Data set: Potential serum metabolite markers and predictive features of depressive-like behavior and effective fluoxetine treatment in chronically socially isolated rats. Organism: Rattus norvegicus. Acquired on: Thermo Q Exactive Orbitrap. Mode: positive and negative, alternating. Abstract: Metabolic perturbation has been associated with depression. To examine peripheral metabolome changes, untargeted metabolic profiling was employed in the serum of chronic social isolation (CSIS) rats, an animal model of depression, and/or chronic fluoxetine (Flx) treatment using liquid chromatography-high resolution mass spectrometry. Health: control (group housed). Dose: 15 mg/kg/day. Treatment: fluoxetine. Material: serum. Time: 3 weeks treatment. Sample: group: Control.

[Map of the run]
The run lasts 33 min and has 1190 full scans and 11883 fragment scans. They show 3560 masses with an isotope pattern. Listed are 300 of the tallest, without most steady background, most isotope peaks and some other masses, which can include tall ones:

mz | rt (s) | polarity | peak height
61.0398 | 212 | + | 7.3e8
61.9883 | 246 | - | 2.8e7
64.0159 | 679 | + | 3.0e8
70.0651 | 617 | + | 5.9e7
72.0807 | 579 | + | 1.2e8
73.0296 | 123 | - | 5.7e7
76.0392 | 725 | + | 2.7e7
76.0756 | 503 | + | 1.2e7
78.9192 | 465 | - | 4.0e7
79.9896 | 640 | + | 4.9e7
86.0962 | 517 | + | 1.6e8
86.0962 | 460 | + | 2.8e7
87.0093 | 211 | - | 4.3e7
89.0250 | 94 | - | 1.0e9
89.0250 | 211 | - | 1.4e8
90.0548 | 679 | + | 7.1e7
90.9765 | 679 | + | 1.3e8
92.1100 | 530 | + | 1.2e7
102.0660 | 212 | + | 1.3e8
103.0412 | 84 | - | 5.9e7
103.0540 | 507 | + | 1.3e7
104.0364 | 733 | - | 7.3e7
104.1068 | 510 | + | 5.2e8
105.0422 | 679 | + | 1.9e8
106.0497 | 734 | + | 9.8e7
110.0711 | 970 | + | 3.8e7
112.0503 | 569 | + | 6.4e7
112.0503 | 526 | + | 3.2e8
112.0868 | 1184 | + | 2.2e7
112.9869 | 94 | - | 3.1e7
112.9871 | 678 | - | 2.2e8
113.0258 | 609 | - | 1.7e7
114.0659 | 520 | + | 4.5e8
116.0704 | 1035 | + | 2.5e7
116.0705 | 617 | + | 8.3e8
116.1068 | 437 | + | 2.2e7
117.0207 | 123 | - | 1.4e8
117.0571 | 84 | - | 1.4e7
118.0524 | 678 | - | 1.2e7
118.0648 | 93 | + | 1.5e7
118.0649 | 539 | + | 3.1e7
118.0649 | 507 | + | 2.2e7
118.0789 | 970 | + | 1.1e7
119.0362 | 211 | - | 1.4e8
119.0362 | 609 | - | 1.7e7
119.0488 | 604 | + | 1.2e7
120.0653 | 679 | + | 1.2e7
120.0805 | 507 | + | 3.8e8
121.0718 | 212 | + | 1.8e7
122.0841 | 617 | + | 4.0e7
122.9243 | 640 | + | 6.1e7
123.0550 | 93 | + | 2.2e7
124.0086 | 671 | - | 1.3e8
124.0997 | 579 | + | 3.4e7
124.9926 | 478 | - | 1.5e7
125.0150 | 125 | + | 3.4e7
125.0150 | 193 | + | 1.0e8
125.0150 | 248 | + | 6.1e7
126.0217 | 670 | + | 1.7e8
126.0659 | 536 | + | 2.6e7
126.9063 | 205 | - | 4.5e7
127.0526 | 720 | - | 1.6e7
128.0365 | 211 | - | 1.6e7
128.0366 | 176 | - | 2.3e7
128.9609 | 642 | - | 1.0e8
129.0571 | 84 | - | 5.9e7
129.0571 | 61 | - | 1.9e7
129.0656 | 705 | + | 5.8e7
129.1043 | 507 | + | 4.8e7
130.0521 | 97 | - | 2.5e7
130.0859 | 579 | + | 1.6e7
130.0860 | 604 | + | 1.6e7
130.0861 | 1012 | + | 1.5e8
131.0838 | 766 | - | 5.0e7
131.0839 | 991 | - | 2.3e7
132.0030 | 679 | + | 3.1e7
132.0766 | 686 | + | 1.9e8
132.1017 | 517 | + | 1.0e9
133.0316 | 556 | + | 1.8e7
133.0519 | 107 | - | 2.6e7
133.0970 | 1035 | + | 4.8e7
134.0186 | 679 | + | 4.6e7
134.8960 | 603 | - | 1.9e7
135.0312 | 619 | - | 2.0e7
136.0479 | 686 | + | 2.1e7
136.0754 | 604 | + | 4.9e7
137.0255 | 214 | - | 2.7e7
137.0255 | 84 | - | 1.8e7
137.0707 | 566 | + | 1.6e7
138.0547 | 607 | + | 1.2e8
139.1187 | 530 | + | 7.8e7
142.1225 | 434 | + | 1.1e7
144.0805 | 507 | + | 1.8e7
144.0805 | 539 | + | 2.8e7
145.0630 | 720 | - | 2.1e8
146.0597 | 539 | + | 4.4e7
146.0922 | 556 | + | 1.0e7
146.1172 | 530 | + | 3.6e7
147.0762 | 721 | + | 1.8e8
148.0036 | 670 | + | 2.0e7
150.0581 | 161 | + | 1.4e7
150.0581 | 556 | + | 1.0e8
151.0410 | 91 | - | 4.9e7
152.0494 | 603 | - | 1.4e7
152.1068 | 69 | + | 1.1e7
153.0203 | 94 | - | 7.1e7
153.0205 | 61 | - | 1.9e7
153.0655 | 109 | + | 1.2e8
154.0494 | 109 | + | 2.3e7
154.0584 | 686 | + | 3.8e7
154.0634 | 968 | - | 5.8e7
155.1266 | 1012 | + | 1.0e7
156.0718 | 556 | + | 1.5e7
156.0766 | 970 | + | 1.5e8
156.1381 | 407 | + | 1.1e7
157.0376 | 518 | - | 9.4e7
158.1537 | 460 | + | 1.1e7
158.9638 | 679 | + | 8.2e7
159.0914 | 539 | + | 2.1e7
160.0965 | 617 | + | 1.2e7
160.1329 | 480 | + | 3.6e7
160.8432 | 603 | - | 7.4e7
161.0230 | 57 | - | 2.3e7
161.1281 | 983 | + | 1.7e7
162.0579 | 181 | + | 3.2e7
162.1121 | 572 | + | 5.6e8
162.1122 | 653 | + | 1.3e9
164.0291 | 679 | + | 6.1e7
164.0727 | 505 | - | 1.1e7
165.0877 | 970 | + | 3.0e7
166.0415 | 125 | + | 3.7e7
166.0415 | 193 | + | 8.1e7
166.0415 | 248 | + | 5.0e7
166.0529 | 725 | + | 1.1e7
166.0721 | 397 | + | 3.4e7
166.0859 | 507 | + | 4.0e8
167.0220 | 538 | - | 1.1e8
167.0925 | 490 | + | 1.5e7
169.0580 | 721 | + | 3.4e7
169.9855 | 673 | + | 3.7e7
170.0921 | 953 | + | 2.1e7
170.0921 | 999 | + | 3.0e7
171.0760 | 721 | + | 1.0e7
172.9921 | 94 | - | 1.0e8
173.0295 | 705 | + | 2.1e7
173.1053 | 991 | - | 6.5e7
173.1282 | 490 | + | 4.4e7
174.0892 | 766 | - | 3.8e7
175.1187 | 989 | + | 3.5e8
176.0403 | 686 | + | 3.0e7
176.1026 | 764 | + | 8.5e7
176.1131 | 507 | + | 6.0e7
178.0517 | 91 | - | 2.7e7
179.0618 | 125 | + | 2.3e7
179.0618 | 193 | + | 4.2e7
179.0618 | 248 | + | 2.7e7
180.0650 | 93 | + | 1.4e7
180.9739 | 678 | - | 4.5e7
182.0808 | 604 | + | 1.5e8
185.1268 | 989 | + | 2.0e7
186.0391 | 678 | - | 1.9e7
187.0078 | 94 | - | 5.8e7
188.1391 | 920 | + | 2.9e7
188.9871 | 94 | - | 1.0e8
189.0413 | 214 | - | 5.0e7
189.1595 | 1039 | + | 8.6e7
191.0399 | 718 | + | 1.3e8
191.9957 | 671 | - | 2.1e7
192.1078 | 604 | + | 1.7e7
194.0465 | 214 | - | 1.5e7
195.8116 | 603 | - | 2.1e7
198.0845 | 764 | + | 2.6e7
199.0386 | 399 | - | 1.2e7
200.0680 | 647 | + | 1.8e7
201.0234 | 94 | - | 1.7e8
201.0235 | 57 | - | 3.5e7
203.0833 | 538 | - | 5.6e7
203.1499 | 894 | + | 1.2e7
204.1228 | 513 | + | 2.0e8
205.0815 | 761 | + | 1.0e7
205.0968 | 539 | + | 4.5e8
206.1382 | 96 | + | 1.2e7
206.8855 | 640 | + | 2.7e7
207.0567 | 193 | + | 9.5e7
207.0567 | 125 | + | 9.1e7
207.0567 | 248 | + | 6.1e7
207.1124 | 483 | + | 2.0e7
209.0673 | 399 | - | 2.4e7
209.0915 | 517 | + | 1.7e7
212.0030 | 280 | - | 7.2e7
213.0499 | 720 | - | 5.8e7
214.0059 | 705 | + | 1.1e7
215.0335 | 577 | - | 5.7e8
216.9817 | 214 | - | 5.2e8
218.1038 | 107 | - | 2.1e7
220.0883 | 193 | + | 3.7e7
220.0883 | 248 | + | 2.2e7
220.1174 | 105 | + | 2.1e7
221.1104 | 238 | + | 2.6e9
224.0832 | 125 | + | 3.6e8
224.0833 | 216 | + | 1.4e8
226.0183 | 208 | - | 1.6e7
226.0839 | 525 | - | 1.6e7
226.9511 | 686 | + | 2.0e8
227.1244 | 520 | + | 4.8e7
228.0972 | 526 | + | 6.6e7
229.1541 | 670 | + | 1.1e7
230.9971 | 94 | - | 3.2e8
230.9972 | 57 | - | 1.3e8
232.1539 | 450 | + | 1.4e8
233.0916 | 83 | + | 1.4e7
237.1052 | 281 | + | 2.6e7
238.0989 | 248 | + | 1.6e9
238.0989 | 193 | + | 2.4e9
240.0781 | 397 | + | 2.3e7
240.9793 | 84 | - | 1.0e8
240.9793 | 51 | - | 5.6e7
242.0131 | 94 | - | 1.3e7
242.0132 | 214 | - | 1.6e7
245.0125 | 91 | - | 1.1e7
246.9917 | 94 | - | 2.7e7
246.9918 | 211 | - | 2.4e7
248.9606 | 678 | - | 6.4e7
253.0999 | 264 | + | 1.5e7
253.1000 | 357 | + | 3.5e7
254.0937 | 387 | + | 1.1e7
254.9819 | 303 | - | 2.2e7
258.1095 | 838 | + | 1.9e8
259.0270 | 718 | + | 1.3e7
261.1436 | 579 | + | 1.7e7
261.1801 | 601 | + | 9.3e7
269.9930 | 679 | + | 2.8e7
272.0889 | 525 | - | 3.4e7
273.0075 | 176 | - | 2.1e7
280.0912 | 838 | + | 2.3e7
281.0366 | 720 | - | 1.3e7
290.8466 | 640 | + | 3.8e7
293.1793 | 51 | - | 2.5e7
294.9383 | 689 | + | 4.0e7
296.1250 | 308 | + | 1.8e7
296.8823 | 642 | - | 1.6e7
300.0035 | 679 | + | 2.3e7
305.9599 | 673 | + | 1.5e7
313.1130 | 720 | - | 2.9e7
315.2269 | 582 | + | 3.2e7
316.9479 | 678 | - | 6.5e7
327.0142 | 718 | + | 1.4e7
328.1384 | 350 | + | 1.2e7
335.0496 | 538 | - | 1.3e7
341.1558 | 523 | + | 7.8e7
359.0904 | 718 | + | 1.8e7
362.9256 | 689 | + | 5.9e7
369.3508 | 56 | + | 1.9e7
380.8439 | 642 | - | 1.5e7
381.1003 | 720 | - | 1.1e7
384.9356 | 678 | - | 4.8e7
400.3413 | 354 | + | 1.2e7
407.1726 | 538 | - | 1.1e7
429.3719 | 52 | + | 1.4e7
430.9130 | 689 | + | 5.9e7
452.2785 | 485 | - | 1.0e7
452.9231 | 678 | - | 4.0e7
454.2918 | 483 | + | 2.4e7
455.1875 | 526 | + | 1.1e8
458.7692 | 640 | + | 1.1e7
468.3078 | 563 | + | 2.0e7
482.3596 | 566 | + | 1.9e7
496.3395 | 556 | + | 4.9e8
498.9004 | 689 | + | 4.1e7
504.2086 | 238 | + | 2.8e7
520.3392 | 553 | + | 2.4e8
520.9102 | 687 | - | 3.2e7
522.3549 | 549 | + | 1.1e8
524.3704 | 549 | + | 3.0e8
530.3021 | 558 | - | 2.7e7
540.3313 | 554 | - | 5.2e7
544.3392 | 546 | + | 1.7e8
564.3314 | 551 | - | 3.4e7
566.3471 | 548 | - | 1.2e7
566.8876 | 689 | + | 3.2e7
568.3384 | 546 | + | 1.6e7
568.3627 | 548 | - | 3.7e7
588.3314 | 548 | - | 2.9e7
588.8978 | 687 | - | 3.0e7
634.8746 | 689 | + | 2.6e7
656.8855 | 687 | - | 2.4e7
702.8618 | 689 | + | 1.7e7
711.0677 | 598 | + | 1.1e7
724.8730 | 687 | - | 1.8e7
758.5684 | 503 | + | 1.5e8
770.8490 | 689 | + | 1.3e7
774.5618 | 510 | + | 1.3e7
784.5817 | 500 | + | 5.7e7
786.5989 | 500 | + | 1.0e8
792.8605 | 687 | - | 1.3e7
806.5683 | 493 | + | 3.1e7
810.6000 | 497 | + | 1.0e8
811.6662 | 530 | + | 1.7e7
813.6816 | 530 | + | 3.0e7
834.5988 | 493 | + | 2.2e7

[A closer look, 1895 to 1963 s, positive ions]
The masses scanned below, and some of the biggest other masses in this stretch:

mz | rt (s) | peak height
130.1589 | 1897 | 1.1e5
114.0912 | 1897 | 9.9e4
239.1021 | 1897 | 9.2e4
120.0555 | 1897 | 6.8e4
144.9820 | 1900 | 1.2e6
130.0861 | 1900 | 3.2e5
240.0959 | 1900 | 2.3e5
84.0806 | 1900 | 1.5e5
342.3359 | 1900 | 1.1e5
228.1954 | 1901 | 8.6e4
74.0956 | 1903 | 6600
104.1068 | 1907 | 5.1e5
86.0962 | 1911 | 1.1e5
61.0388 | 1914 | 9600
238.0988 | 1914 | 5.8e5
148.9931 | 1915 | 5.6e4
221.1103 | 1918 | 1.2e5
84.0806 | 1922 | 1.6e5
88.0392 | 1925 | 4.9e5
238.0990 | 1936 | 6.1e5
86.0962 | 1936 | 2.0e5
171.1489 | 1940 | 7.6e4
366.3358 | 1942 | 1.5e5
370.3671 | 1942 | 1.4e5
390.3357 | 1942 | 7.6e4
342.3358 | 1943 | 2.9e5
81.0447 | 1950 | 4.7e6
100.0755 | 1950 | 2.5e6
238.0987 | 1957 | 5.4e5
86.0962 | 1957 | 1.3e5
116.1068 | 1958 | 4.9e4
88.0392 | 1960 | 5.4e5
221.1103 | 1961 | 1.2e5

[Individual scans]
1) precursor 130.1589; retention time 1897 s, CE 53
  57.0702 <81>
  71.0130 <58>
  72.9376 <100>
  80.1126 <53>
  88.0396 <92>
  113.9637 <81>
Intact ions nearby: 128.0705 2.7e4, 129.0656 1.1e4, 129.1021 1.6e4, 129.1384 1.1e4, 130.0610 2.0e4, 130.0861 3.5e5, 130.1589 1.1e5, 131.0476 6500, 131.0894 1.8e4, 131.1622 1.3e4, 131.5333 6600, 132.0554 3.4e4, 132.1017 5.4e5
Ion formula C8H20N+; adduct and structure open. Some main peaks are unassigned, so the spectrum may be mixed. The spectrum may be mixed.

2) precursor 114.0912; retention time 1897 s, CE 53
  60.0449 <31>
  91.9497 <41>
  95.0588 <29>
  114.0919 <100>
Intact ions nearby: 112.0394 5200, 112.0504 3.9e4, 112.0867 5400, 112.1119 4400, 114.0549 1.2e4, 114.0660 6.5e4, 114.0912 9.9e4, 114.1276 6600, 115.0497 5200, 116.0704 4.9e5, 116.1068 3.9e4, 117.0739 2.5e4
Tentative composition C6H12NO+.

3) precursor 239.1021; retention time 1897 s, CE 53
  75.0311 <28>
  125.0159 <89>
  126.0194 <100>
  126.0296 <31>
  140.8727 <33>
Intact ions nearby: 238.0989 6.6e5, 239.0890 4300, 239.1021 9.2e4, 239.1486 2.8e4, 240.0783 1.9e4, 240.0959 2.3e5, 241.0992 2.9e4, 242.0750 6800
Tentative composition C11H15N2O4+. This scan alone may not settle the call. Some main peaks are unassigned, so the spectrum may be mixed.

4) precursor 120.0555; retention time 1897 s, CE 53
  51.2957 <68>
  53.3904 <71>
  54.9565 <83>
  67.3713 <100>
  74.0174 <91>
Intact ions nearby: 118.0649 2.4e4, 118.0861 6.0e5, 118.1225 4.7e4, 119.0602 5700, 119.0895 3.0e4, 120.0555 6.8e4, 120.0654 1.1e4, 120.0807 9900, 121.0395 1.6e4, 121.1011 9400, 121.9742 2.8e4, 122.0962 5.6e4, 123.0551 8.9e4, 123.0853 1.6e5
Tentative composition C6H6N3+. This scan alone may not settle the call. Some main peaks are unassigned, so the spectrum may be mixed.

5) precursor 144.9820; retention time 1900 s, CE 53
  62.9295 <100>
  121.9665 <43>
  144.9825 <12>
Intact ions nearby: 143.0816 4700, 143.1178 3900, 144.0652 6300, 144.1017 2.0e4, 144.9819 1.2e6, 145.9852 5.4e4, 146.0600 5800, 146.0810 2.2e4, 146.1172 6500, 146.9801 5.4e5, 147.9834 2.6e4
Reads as inorganic or metal-containing ion. Estimated probability 0.80.

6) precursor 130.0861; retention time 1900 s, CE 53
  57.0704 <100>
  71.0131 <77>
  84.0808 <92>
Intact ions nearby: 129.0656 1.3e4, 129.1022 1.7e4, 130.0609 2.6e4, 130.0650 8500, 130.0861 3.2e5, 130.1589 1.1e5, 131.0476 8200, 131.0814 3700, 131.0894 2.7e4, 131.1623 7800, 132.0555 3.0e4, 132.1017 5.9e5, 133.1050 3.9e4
C6H12NO2+; most likely C6H11NO2 as [M+H]+. No structure assigned. Estimated probability 0.71.
Peak formulas, by exact mass: 84.0808 C5H10N+; 71.0131 C3H3O2+; 57.0704 C4H9+

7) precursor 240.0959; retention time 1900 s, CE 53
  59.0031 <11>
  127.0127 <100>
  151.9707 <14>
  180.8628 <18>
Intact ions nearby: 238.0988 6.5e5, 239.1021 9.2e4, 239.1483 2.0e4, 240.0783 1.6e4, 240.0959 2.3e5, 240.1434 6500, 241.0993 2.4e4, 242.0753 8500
Ion formula C13H17ClNO+; adduct and structure open. The selected precursor is its M+2 isotope peak.

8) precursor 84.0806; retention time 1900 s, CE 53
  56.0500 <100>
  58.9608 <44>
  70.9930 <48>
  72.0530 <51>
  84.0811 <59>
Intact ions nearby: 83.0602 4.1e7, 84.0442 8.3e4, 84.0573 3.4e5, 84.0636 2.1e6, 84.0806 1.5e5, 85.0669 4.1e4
C5H10N+; most likely C5H9N as [M+H]+. No structure assigned. The spectrum may be mixed.

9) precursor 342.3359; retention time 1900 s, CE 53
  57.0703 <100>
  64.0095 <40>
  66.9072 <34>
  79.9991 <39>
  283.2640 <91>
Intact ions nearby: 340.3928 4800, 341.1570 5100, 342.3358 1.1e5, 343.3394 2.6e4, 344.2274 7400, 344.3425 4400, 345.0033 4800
Ion formula C21H44NO2+; adduct and structure open. Estimated probability 0.97.
Chance of each structure for C21H44NO2 [M]+: hexadecanoylcholine, CCCCCCCCCCCCCCCC(=O)OCC[N+](C)(C)C 0.24; other 0.76
Peak formulas, by exact mass: 283.2640 C18H35O2+; 57.0703 C4H9+

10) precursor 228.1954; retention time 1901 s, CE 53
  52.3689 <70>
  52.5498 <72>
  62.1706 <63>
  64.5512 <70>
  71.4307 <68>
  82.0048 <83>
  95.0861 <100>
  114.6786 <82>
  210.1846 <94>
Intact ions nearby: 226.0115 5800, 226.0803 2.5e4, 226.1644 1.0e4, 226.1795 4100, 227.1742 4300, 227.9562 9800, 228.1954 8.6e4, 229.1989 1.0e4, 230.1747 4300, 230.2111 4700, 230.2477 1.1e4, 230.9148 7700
Ion formula C13H26NO2+; adduct and structure open. Some main peaks are unassigned, so the spectrum may be mixed.

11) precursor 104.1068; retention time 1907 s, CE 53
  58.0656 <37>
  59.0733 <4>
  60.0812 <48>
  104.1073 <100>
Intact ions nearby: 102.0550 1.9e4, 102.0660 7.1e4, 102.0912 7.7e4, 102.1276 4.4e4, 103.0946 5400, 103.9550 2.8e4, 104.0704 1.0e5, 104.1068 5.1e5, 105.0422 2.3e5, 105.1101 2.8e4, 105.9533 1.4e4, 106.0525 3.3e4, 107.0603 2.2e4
[M]+ of C5H14NO: Choline, C[N+](C)(C)CCO. Estimated probability 0.92.
Chance of each structure for C5H14NO [M]+: Choline, C[N+](C)(C)CCO 0.92; other 0.08
Peak formulas, by exact mass: 104.1073 precursor; 60.0812 C3H10N+ protonated trimethylamine; 58.0656 C3H8N+ dimethyliminium

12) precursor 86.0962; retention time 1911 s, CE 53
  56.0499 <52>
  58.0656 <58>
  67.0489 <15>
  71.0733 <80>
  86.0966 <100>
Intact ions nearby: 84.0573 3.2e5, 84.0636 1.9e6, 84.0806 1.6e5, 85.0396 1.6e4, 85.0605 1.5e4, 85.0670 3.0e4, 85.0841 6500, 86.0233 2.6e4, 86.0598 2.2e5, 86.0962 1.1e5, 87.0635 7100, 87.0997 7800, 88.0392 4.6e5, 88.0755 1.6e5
Ion formula C5H12N+; adduct and structure open. Estimated probability 1.00.
Peak formulas, by exact mass: 86.0966 precursor; 58.0656 C3H8N+; 56.0499 C3H6N+

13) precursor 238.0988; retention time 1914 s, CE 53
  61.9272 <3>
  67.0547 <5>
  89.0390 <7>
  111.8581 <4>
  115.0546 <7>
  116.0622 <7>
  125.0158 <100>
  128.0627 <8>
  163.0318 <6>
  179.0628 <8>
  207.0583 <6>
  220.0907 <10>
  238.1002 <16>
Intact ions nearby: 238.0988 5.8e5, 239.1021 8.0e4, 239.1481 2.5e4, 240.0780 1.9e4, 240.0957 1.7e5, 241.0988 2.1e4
[M+H]+ of C13H16ClNO. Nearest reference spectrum Ketamine, CNC1(c2ccccc2Cl)CCCCC1=O; the fit is partial, so an isomer is as likely.
Peak formulas, by exact mass: 238.1002 precursor; 207.0583 C12H12ClO+; 179.0628 C11H12Cl+; 163.0318 C10H8Cl+; 125.0158 C7H6Cl+; 115.0546 C9H7+; 67.0547 C5H7+

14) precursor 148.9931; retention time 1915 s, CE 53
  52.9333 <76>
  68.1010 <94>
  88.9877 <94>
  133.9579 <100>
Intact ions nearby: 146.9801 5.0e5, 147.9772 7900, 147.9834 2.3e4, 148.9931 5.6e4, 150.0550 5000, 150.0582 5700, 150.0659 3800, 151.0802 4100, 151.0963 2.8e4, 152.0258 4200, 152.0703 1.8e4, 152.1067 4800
Reads as inorganic or metal-containing ion. Estimated probability 0.65.

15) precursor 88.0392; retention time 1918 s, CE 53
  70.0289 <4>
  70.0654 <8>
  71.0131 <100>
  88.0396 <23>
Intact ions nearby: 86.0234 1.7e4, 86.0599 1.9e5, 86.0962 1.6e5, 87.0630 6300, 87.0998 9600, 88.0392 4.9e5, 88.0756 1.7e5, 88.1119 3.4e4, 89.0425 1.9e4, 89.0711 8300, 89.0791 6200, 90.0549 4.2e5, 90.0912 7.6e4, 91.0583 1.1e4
Ion formula C3H6NO2+; adduct and structure open. Estimated probability 1.00.
Peak formulas, by exact mass: 88.0396 precursor; 71.0131 C3H3O2+

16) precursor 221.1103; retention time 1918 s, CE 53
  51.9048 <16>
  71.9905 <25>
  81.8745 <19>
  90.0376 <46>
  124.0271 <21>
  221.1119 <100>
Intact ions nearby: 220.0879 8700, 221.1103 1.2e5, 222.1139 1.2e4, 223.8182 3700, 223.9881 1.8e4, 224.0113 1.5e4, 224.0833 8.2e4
[M+H]+ of C12H16N2S: Xylazine, Cc1cccc(C)c1NC1=NCCCS1. Estimated probability 0.94.
Chance of each structure for C12H16N2S [M+H]+: Xylazine, Cc1cccc(C)c1NC1=NCCCS1 0.94; other 0.06
Peak formulas, by exact mass: 221.1119 precursor; 90.0376 C3H8NS+; 71.9905 C2H2NS+

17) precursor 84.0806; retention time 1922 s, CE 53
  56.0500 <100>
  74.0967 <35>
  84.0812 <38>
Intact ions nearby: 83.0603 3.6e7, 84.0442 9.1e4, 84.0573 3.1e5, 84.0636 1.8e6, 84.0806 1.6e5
Ion formula C5H10N+; adduct and structure open. Estimated probability 1.00.
Chance of each structure for C5H11NO [M+H-H2O]+: N-Butylformamide, CCCCNC=O 0.17; Diethylformamide, CCN(C=O)CC 0.03; other 0.80
Peak formulas, by exact mass: 84.0812 precursor; 56.0500 C3H6N+

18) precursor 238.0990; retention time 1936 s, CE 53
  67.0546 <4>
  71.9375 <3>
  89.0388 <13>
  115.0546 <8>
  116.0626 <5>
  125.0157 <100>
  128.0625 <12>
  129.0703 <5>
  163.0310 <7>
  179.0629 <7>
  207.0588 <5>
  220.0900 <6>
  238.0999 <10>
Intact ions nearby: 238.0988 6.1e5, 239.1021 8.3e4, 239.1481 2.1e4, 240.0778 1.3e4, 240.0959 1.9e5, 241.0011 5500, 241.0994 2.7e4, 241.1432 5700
[M+H]+ of C13H16ClNO. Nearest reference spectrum Ketamine, CNC1(c2ccccc2Cl)CCCCC1=O; the fit is partial, so an isomer is as likely.
Peak formulas, by exact mass: 238.0999 precursor; 163.0310 C10H8Cl+; 129.0703 C10H9+; 128.0625 C10H8+•; 125.0157 C7H6Cl+; 115.0546 C9H7+; 89.0388 C7H5+; 67.0546 C5H7+

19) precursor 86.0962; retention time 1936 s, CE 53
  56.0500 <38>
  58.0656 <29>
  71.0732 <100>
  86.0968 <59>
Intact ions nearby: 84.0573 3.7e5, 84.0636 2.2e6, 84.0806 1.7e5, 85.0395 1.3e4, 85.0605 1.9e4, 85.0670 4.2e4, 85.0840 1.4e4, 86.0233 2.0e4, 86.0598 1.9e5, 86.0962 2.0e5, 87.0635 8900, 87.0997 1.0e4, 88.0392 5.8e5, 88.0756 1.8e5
Ion formula C5H12N+; adduct and structure open. Estimated probability 1.00.
Peak formulas, by exact mass: 86.0968 precursor; 58.0656 C3H8N+; 56.0500 C3H6N+

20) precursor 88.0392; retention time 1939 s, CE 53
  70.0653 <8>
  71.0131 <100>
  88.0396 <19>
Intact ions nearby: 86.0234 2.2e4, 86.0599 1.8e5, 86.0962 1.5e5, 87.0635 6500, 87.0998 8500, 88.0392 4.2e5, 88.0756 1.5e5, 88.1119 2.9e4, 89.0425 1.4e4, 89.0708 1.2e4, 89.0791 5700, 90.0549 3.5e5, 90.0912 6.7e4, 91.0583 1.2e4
Ion formula C3H6NO2+; adduct and structure open. Estimated probability 1.00.
Peak formulas, by exact mass: 88.0396 precursor; 71.0131 C3H3O2+

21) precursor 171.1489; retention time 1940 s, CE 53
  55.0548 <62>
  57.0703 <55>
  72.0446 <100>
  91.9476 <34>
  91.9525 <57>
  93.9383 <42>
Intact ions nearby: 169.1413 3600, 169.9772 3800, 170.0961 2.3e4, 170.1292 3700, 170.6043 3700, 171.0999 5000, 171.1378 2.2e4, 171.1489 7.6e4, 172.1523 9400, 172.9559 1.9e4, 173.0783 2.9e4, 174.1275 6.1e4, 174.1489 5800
C9H19N2O+; most likely C9H18N2O as [M+H]+. No structure assigned. Estimated probability 0.91.
Peak formulas, by exact mass: 72.0446 C3H6NO+; 57.0703 C4H9+; 55.0548 C4H7+

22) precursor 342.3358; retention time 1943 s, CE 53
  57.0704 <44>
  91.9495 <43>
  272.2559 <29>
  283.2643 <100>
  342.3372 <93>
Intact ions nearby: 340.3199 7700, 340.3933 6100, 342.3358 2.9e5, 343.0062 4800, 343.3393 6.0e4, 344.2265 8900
Ion formula C21H44NO2+; adduct and structure open. Estimated probability 0.99.
Peak formulas, by exact mass: 342.3372 precursor; 283.2643 C18H35O2+; 57.0704 C4H9+

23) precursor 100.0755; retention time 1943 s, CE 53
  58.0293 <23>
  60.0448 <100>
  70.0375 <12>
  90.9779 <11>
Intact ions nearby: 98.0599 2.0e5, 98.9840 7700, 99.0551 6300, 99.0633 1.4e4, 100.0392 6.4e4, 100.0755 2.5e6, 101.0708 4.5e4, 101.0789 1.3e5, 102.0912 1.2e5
Ion formula C5H10NO+; adduct and structure open. Estimated probability 0.99.
Peak formulas, by exact mass: 60.0448 C2H6NO+; 58.0293 C2H4NO+

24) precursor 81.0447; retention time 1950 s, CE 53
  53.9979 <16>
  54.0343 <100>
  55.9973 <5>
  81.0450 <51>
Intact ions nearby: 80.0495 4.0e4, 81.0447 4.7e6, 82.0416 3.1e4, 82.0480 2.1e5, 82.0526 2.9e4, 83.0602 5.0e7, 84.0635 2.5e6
Ion formula C4H5N2+; adduct and structure open. Estimated probability 0.99.
Chance of each structure for C4H4N2 [M+H]+: Pyrimidine, c1cncnc1 0.14; Pyrazine, c1cnccn1 0.08; other 0.78
Peak formulas, by exact mass: 81.0450 precursor; 54.0343 C3H4N+

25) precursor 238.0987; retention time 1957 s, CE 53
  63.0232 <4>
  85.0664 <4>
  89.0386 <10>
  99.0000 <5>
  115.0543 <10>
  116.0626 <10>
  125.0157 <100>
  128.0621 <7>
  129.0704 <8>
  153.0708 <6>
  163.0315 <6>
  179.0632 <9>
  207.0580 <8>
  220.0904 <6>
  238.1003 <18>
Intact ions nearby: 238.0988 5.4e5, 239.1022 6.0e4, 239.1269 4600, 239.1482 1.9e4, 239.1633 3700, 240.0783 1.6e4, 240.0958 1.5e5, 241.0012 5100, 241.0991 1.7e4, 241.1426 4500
Level 3: C13H16ClNO | [M+H]+ | Ketamine or isomer | CNC1(c2ccccc2Cl)CCCCC1=O.
Peak formulas, by exact mass: 238.1003 precursor; 163.0315 C10H8Cl+; 129.0704 C10H9+; 125.0157 C7H6Cl+; 116.0626 C9H8+•; 115.0543 C9H7+; 99.0000 C5H4Cl+; 89.0386 C7H5+

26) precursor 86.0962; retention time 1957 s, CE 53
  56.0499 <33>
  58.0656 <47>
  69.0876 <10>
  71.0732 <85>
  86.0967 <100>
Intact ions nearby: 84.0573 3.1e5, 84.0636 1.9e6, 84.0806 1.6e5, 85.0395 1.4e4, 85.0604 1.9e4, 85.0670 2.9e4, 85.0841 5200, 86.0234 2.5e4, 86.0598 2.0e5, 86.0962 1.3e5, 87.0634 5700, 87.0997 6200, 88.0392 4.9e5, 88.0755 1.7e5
Ion formula C5H12N+; adduct and structure open. Estimated probability 1.00. Class: Organonitrogen compounds.
Peak formulas, by exact mass: 86.0967 precursor; 58.0656 C3H8N+; 56.0499 C3H6N+

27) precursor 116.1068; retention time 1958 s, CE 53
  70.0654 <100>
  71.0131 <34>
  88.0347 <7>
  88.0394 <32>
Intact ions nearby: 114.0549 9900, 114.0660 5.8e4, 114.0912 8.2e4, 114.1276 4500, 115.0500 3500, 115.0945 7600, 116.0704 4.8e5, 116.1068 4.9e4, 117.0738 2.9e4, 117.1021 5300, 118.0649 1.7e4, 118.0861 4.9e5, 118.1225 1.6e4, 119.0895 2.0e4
Ion formula C6H14NO+; adduct and structure open. Estimated probability 1.00.
Peak formulas, by exact mass: 70.0654 C4H8N+

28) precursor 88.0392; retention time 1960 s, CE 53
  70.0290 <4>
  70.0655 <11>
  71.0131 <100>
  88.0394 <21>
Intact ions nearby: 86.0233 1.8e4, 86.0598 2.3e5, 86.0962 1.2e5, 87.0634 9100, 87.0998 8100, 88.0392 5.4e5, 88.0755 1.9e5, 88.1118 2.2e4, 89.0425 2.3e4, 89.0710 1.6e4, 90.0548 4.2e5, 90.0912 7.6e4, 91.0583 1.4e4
Ion formula C3H6NO2+; adduct and structure open. Estimated probability 1.00.
Peak formulas, by exact mass: 88.0394 precursor; 71.0131 C3H3O2+; 70.0290 C3H4NO+

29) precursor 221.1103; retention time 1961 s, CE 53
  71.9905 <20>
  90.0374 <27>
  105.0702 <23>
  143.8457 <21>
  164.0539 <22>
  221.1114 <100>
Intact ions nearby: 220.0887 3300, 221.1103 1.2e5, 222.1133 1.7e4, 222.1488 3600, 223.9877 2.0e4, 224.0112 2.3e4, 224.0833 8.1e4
[M+H]+ of C12H16N2S: Xylazine, Cc1cccc(C)c1NC1=NCCCS1. Estimated probability 0.90.
Chance of each structure for C12H16N2S [M+H]+: Xylazine, Cc1cccc(C)c1NC1=NCCCS1 0.90; other 0.10
Peak formulas, by exact mass: 221.1114 precursor; 164.0539 C9H10NS+; 105.0702 C8H9+; 90.0374 C3H8NS+; 71.9905 C2H2NS+

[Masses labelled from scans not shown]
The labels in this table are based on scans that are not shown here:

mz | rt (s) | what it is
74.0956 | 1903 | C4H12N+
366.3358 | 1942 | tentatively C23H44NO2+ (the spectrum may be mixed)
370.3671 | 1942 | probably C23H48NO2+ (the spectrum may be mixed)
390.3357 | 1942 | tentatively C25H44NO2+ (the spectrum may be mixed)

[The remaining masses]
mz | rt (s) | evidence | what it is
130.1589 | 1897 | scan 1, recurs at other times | probably C8H20N+ (the spectrum may be mixed) (perhaps background, or a peak's tail)
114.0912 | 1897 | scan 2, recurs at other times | tentatively C6H12NO+ (perhaps background, or a peak's tail)
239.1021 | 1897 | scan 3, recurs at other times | tentatively C11H15N2O4+ (the spectrum may be mixed) (perhaps background, or a peak's tail)
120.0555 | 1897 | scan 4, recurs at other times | tentatively C6H6N3+ (the spectrum may be mixed) (perhaps background, or a peak's tail)
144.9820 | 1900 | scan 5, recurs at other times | probably an inorganic or metal-containing ion (perhaps background, or a peak's tail)
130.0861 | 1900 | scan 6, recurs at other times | probably C6H11NO2 [M+H]+ (perhaps background, or a peak's tail)
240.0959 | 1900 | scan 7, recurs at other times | perhaps an isotope peak of C13H17ClNO+ (perhaps background, or a peak's tail)
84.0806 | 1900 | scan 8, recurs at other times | probably C5H9N [M+H]+ (the spectrum may be mixed) (perhaps background, or a peak's tail)
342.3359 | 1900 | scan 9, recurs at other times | C21H44NO2+ (perhaps background, or a peak's tail)
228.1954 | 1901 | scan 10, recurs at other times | probably C13H26NO2+ (the spectrum may be mixed) (perhaps background, or a peak's tail)
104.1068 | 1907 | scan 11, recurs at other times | Choline, C5H14NO [M]+ (perhaps background, or a peak's tail)
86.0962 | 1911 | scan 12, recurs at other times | C5H12N+ (perhaps background, or a peak's tail)
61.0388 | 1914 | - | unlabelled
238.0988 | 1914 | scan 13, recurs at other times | tentatively Ketamine or an isomer, C13H16ClNO [M+H]+ (perhaps background, or a peak's tail)
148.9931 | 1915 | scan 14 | probably an inorganic or metal-containing ion
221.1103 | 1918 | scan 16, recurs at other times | Xylazine, C12H16N2S [M+H]+ (perhaps background, or a peak's tail)
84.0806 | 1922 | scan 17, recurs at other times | C5H10N+ (perhaps background, or a peak's tail)
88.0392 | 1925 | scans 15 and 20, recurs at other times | C3H6NO2+ (perhaps background, or a peak's tail)
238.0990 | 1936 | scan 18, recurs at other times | tentatively Ketamine or an isomer, C13H16ClNO [M+H]+ (perhaps background, or a peak's tail)
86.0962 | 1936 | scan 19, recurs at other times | C5H12N+ (perhaps background, or a peak's tail)
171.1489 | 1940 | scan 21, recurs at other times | probably C9H18N2O [M+H]+ (perhaps background, or a peak's tail)
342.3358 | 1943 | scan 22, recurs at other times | C21H44NO2+ (perhaps background, or a peak's tail)
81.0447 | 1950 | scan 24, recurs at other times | C4H5N2+ (perhaps background, or a peak's tail)
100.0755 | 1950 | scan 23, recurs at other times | C5H10NO+ (perhaps background, or a peak's tail)
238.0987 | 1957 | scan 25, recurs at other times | tentatively Ketamine or an isomer, C13H16ClNO [M+H]+ (perhaps background, or a peak's tail)
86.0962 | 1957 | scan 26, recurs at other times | C5H12N+ (perhaps background, or a peak's tail)
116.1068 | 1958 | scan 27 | C6H14NO+
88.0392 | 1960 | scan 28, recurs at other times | C3H6NO2+ (perhaps background, or a peak's tail)
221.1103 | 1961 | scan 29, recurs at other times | Xylazine, C12H16N2S [M+H]+ (perhaps background, or a peak's tail)